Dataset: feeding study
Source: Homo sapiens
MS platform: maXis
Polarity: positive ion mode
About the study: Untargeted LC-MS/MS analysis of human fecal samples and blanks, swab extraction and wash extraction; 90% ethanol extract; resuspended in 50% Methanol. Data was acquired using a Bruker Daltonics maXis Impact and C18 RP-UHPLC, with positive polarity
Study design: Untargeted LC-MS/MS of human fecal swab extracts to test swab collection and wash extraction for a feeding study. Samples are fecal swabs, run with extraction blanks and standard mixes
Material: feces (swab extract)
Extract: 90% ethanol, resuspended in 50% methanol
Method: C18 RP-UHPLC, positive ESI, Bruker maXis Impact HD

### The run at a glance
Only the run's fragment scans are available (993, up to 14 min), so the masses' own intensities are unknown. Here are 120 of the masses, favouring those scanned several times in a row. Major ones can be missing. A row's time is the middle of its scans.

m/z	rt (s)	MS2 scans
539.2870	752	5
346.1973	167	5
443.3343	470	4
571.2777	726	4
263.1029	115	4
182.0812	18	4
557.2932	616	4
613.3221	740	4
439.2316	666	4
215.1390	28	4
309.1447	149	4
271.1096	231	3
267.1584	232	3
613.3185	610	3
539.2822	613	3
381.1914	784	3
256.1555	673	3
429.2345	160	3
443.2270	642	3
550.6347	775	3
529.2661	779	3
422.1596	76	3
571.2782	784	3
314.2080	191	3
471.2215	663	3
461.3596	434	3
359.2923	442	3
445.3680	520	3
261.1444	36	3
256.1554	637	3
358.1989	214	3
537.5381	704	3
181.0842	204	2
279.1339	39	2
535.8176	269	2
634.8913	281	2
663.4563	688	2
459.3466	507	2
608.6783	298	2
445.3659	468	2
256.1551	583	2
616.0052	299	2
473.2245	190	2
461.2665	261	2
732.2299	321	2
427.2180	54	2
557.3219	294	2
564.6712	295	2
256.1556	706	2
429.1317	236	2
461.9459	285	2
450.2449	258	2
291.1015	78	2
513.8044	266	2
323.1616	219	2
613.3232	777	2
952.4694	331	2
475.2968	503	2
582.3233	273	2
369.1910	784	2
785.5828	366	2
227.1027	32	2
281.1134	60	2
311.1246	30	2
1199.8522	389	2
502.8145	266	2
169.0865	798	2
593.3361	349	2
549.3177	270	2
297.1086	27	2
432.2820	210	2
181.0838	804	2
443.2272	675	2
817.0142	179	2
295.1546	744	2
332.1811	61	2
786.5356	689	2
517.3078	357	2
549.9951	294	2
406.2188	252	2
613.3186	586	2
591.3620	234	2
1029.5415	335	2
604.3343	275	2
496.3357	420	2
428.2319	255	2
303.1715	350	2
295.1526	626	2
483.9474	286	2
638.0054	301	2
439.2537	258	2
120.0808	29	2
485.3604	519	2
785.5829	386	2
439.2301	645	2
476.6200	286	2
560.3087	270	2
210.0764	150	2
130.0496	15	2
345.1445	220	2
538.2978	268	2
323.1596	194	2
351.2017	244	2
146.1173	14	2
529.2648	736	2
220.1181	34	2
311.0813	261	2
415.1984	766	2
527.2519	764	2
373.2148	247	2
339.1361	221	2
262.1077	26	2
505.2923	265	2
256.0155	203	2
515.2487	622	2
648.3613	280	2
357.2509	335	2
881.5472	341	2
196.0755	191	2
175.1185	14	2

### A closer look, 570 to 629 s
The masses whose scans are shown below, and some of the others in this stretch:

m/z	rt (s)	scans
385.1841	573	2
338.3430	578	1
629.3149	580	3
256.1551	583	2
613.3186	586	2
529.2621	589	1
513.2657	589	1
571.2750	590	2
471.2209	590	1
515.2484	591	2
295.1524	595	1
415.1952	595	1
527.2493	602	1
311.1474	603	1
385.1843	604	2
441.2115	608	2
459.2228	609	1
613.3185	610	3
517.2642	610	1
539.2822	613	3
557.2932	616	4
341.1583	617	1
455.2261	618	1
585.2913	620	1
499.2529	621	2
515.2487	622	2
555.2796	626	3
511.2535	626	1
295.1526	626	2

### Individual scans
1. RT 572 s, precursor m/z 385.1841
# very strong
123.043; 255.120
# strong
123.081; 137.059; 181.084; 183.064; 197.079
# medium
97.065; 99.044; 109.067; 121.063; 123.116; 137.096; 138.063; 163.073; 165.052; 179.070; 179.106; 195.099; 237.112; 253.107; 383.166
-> Candidate ion formulas, none certain: C17H30NaO8+ 0.17. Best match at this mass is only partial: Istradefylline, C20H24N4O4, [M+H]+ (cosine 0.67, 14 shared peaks).

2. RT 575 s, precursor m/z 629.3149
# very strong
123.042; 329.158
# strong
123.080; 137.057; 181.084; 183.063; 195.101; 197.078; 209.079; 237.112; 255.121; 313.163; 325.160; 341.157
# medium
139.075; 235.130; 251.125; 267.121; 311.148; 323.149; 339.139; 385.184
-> Candidate ion formulas, none certain: C29H50NaO13+ 0.10. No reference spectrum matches.

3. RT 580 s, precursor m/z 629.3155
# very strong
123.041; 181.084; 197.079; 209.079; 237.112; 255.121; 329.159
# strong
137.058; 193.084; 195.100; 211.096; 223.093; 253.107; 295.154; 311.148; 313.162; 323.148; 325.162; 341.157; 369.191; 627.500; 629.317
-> Candidate ion formulas, none certain: C29H50NaO13+ 0.10. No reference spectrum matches.

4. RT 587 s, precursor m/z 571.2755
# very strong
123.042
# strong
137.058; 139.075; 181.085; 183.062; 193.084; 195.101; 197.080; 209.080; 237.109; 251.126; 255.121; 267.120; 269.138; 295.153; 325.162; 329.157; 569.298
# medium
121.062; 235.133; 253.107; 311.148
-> No formula scored well. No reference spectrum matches.

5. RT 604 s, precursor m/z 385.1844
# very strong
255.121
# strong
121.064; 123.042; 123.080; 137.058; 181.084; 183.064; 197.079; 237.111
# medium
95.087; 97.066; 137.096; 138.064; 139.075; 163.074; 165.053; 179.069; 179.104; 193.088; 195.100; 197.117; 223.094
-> Ion formula probably C17H30NaO8+.
Peak assignments:
- 95.087: C7H11+
- 97.066: C6H9O+
- 121.064: C8H9O+
- 123.042: C5H8NaO2+
- 123.080: C8H11O+
- 137.058: C6H10NaO2+
- 137.096: C9H13O+
- 139.075: C8H11O2+
- 163.074: C8H12NaO2+
- 179.104: C9H16NaO2+
- 181.084: C8H14NaO3+
- 193.088: C11H13O3+
- 195.100: C9H16NaO3+
- 197.079: C8H14NaO4+
- 197.117: C11H17O3+
- 223.094: C10H16NaO4+
- 237.111: C11H18NaO4+

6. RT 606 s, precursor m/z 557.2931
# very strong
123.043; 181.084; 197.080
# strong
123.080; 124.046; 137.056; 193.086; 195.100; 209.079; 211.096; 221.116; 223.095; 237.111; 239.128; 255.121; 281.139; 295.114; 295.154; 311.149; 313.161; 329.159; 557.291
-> Candidate ion formulas, none certain: C26H46NaO11+ 0.13. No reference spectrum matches.

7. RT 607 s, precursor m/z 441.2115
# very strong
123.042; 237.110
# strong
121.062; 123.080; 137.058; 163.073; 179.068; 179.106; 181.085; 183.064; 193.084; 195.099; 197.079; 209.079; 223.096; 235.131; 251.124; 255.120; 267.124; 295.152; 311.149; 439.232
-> Ion C20H34NaO9+, likely [M+Na]+ of C20H34O9; structure open. A better scan would help confirm this.
Peak assignments:
- 121.062: C6H10NaO+
- 123.042: C5H8NaO2+
- 123.080: C8H11O+
- 137.058: C6H10NaO2+
- 163.073: C8H12NaO2+
- 179.068: C8H12NaO3+
- 193.084: C9H14NaO3+
- 195.099: C9H16NaO3+
- 209.079: C9H14NaO4+
- 237.110: C11H18NaO4+
- 251.124: C12H20NaO4+
- 255.120: C11H20NaO5+
- 267.124: C14H19O5+
- 295.152: C14H24NaO5+

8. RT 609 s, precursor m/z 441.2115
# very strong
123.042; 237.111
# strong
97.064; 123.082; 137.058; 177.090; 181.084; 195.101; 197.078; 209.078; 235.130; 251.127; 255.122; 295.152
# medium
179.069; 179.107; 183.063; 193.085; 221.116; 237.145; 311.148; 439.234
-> Ion formula probably C20H34NaO9+. A better scan would help confirm this.
Peak assignments:
- 97.064: C6H9O+
- 123.042: C5H8NaO2+
- 123.082: C8H11O+
- 137.058: C6H10NaO2+
- 179.069: C8H12NaO3+
- 179.107: C11H15O2+
- 181.084: C8H14NaO3+
- 183.063: C7H12NaO4+
- 197.078: C8H14NaO4+
- 209.078: C9H14NaO4+
- 235.130: C12H20NaO3+
- 237.145: C12H22NaO3+
- 295.152: C14H24NaO5+

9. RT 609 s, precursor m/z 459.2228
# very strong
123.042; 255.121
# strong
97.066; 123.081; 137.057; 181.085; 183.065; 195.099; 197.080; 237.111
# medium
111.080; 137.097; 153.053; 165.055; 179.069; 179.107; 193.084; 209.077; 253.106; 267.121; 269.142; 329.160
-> No formula scored well. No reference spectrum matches.

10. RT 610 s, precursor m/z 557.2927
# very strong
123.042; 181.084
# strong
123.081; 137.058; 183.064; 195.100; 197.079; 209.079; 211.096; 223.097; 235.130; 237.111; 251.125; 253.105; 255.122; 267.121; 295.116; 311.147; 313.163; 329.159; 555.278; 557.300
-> Candidate ion formulas, none certain: C26H46NaO11+ 0.11. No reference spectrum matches.

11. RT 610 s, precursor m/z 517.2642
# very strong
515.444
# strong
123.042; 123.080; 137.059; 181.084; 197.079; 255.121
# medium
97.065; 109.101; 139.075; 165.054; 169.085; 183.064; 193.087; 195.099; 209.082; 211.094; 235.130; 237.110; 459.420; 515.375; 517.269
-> No formula scored well. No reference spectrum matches.

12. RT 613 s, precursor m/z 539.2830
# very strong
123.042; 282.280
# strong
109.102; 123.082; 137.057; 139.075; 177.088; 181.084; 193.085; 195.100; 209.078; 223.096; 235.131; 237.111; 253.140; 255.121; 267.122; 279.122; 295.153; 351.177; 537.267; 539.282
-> Fragments with one fitting formula: 123.082 C8H11O+, 109.102 C8H13+. No formula scored well. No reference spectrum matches.

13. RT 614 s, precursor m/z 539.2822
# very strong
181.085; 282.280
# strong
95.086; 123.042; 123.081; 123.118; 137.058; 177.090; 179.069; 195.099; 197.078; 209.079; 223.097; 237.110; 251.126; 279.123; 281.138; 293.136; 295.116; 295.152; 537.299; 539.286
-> Fragments with one fitting formula: 123.118 C9H15+, 95.086 C7H11+. No formula scored well. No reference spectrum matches.

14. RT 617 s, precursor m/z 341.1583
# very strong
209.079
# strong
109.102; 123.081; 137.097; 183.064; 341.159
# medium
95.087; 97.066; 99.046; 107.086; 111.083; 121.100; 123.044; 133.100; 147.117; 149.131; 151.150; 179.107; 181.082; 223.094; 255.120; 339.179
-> Ion formula probably C17H25O7+. A better scan would help confirm this.
Peak assignments:
- 95.087: C7H11+
- 97.066: C6H9O+
- 107.086: C8H11+
- 109.102: C8H13+
- 121.100: C9H13+
- 123.044: C7H7O2+
- 123.081: C8H11O+
- 133.100: C10H13+
- 137.097: C9H13O+
- 147.117: C11H15+
- 149.131: C11H17+
- 151.150: C11H19+
- 179.107: C11H15O2+
- 183.064: C9H11O4+
- 341.159: C17H25O7+ precursor

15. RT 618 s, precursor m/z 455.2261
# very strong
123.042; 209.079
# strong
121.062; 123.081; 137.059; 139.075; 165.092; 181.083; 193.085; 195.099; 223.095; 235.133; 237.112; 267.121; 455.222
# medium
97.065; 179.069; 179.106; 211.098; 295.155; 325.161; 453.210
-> Ion C21H36NaO9+, likely [M+Na]+ of C21H36O9; structure open. A better scan would help confirm this.
Peak assignments:
- 97.065: C6H9O+
- 121.062: C6H10NaO+
- 123.042: C5H8NaO2+
- 123.081: C8H11O+
- 139.075: C8H11O2+
- 165.092: C10H13O2+
- 179.069: C8H12NaO3+
- 181.083: C8H14NaO3+
- 195.099: C9H16NaO3+
- 211.098: C11H15O4+
- 267.121: C12H20NaO5+
- 295.155: C16H23O5+
- 325.161: C15H26NaO6+
- 455.222: C21H36NaO9+ precursor

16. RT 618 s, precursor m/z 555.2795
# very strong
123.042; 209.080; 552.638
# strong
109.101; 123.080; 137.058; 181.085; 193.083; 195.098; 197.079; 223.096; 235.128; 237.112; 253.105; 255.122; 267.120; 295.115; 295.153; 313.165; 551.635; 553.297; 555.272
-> Fragments with one fitting formula: 109.101 C8H13+. No formula scored well. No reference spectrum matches.

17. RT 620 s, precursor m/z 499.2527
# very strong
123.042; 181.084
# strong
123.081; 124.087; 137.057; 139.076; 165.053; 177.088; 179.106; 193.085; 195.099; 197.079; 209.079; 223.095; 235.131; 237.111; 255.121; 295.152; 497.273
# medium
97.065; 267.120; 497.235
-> Ion formula probably C23H40NaO10+.
Peak assignments:
- 97.065: C6H9O+
- 123.042: C5H8NaO2+
- 123.081: C8H11O+
- 137.057: C6H10NaO2+
- 139.076: C8H11O2+
- 177.088: C9H14NaO2+
- 181.084: C8H14NaO3+
- 195.099: C9H16NaO3+
- 197.079: C8H14NaO4+
- 209.079: C9H14NaO4+
- 223.095: C10H16NaO4+
- 235.131: C12H20NaO3+
- 267.120: C12H20NaO5+
- 295.152: C14H24NaO5+

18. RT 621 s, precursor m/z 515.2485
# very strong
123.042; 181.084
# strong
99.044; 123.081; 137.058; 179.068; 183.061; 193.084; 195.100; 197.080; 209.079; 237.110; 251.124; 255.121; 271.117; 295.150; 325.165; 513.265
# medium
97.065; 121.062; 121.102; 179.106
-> Fragments with one fitting formula: 121.102 C9H13+. No formula scored well. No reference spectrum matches.

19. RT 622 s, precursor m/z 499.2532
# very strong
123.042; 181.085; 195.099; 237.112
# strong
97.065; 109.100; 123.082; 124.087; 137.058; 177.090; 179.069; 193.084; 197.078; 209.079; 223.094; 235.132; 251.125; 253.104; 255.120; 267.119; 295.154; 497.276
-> Fragments with one fitting formula: 123.082 C8H11O+. Candidate ion formulas, none certain: C23H40NaO10+ 0.08. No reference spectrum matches.

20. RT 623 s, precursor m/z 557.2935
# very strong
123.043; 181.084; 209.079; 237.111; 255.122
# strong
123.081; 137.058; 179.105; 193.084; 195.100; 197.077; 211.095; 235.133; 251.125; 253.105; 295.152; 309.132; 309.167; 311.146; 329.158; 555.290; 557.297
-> Candidate ion formulas, none certain: C26H46NaO11+ 0.11. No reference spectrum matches.

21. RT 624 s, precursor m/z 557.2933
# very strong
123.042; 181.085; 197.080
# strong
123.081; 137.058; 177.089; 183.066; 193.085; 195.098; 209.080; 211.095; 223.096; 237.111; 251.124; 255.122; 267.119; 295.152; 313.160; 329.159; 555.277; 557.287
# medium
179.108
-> Candidate ion formulas, none certain: C26H46NaO11+ 0.14. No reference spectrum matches.

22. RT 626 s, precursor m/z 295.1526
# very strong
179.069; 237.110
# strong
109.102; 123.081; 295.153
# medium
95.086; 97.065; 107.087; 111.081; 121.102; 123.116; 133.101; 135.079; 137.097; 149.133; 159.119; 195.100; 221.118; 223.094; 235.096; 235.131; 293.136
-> Ion formula probably C14H24NaO5+. A better scan would help confirm this.
Peak assignments:
- 95.086: C7H11+
- 97.065: C6H9O+
- 107.087: C8H11+
- 109.102: C8H13+
- 111.081: C7H11O+
- 121.102: C9H13+
- 123.081: C8H11O+
- 133.101: C10H13+
- 135.079: C7H12NaO+
- 137.097: C9H13O+
- 149.133: C11H17+
- 179.069: C8H12NaO3+
- 195.100: C9H16NaO3+
- 221.118: C13H17O3+
- 223.094: C10H16NaO4+ (loss of C4H8O)
- 235.096: C11H16NaO4+ (loss of C3H8O)
- 235.131: C12H20NaO3+ (loss of C2H4O2)
- 237.110: C11H18NaO4+ (loss of C3H6O)
- 295.153: C14H24NaO5+ precursor

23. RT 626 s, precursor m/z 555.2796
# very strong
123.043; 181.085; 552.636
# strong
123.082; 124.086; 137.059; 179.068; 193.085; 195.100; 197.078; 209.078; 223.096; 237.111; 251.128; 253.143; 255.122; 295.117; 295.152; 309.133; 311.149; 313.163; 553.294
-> Fragments with one fitting formula: 123.082 C8H11O+. No formula scored well. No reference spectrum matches.

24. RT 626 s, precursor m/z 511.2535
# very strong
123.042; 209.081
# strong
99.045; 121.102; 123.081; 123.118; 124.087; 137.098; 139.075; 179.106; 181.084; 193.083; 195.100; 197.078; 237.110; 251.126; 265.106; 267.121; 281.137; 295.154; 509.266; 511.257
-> Fragments with one fitting formula: 137.098 C9H13O+, 123.118 C9H15+, 121.102 C9H13+. No formula scored well. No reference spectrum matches.

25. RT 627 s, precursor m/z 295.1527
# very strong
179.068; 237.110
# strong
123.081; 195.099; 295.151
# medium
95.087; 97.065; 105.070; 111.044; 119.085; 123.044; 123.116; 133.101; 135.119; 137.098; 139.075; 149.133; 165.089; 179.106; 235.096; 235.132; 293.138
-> Ion formula probably C14H24NaO5+. A better scan would help confirm this.
Peak assignments:
- 95.087: C7H11+
- 97.065: C6H9O+
- 105.070: C8H9+
- 111.044: C6H7O2+
- 119.085: C9H11+
- 123.044: C7H7O2+
- 123.081: C8H11O+
- 123.116: C9H15+
- 133.101: C10H13+
- 137.098: C9H13O+
- 139.075: C8H11O2+
- 149.133: C11H17+
- 165.089: C8H14NaO2+
- 179.068: C8H12NaO3+
- 195.099: C9H16NaO3+
- 235.096: C11H16NaO4+ (loss of C3H8O)
- 235.132: C12H20NaO3+ (loss of C2H4O2)
- 295.151: C14H24NaO5+ precursor

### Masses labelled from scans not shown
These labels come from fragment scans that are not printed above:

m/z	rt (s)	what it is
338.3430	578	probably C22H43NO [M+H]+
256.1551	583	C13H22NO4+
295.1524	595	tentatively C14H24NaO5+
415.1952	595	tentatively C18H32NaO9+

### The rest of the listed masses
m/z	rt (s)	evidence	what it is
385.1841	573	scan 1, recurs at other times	unknown (perhaps background, or a peak's tail)
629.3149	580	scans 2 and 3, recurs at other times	unknown (perhaps background, or a peak's tail)
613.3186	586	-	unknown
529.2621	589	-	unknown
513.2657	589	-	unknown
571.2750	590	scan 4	unknown
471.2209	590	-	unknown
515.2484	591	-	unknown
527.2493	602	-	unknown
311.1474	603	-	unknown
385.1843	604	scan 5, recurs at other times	tentatively C17H30NaO8+ (perhaps background, or a peak's tail)
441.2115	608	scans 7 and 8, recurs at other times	probably C20H34O9 [M+Na]+ (perhaps background, or a peak's tail)
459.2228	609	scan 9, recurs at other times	unknown (perhaps background, or a peak's tail)
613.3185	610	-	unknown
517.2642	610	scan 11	unknown
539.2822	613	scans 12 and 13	unknown
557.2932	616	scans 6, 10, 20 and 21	unknown
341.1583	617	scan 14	tentatively C17H25O7+
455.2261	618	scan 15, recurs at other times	probably C21H36O9 [M+Na]+ (perhaps background, or a peak's tail)
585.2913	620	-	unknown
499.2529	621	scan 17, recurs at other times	tentatively C23H40NaO10+ (perhaps background, or a peak's tail)
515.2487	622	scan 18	unknown
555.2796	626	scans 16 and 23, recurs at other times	unknown (perhaps background, or a peak's tail)
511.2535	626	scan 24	unknown
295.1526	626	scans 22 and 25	tentatively C14H24NaO5+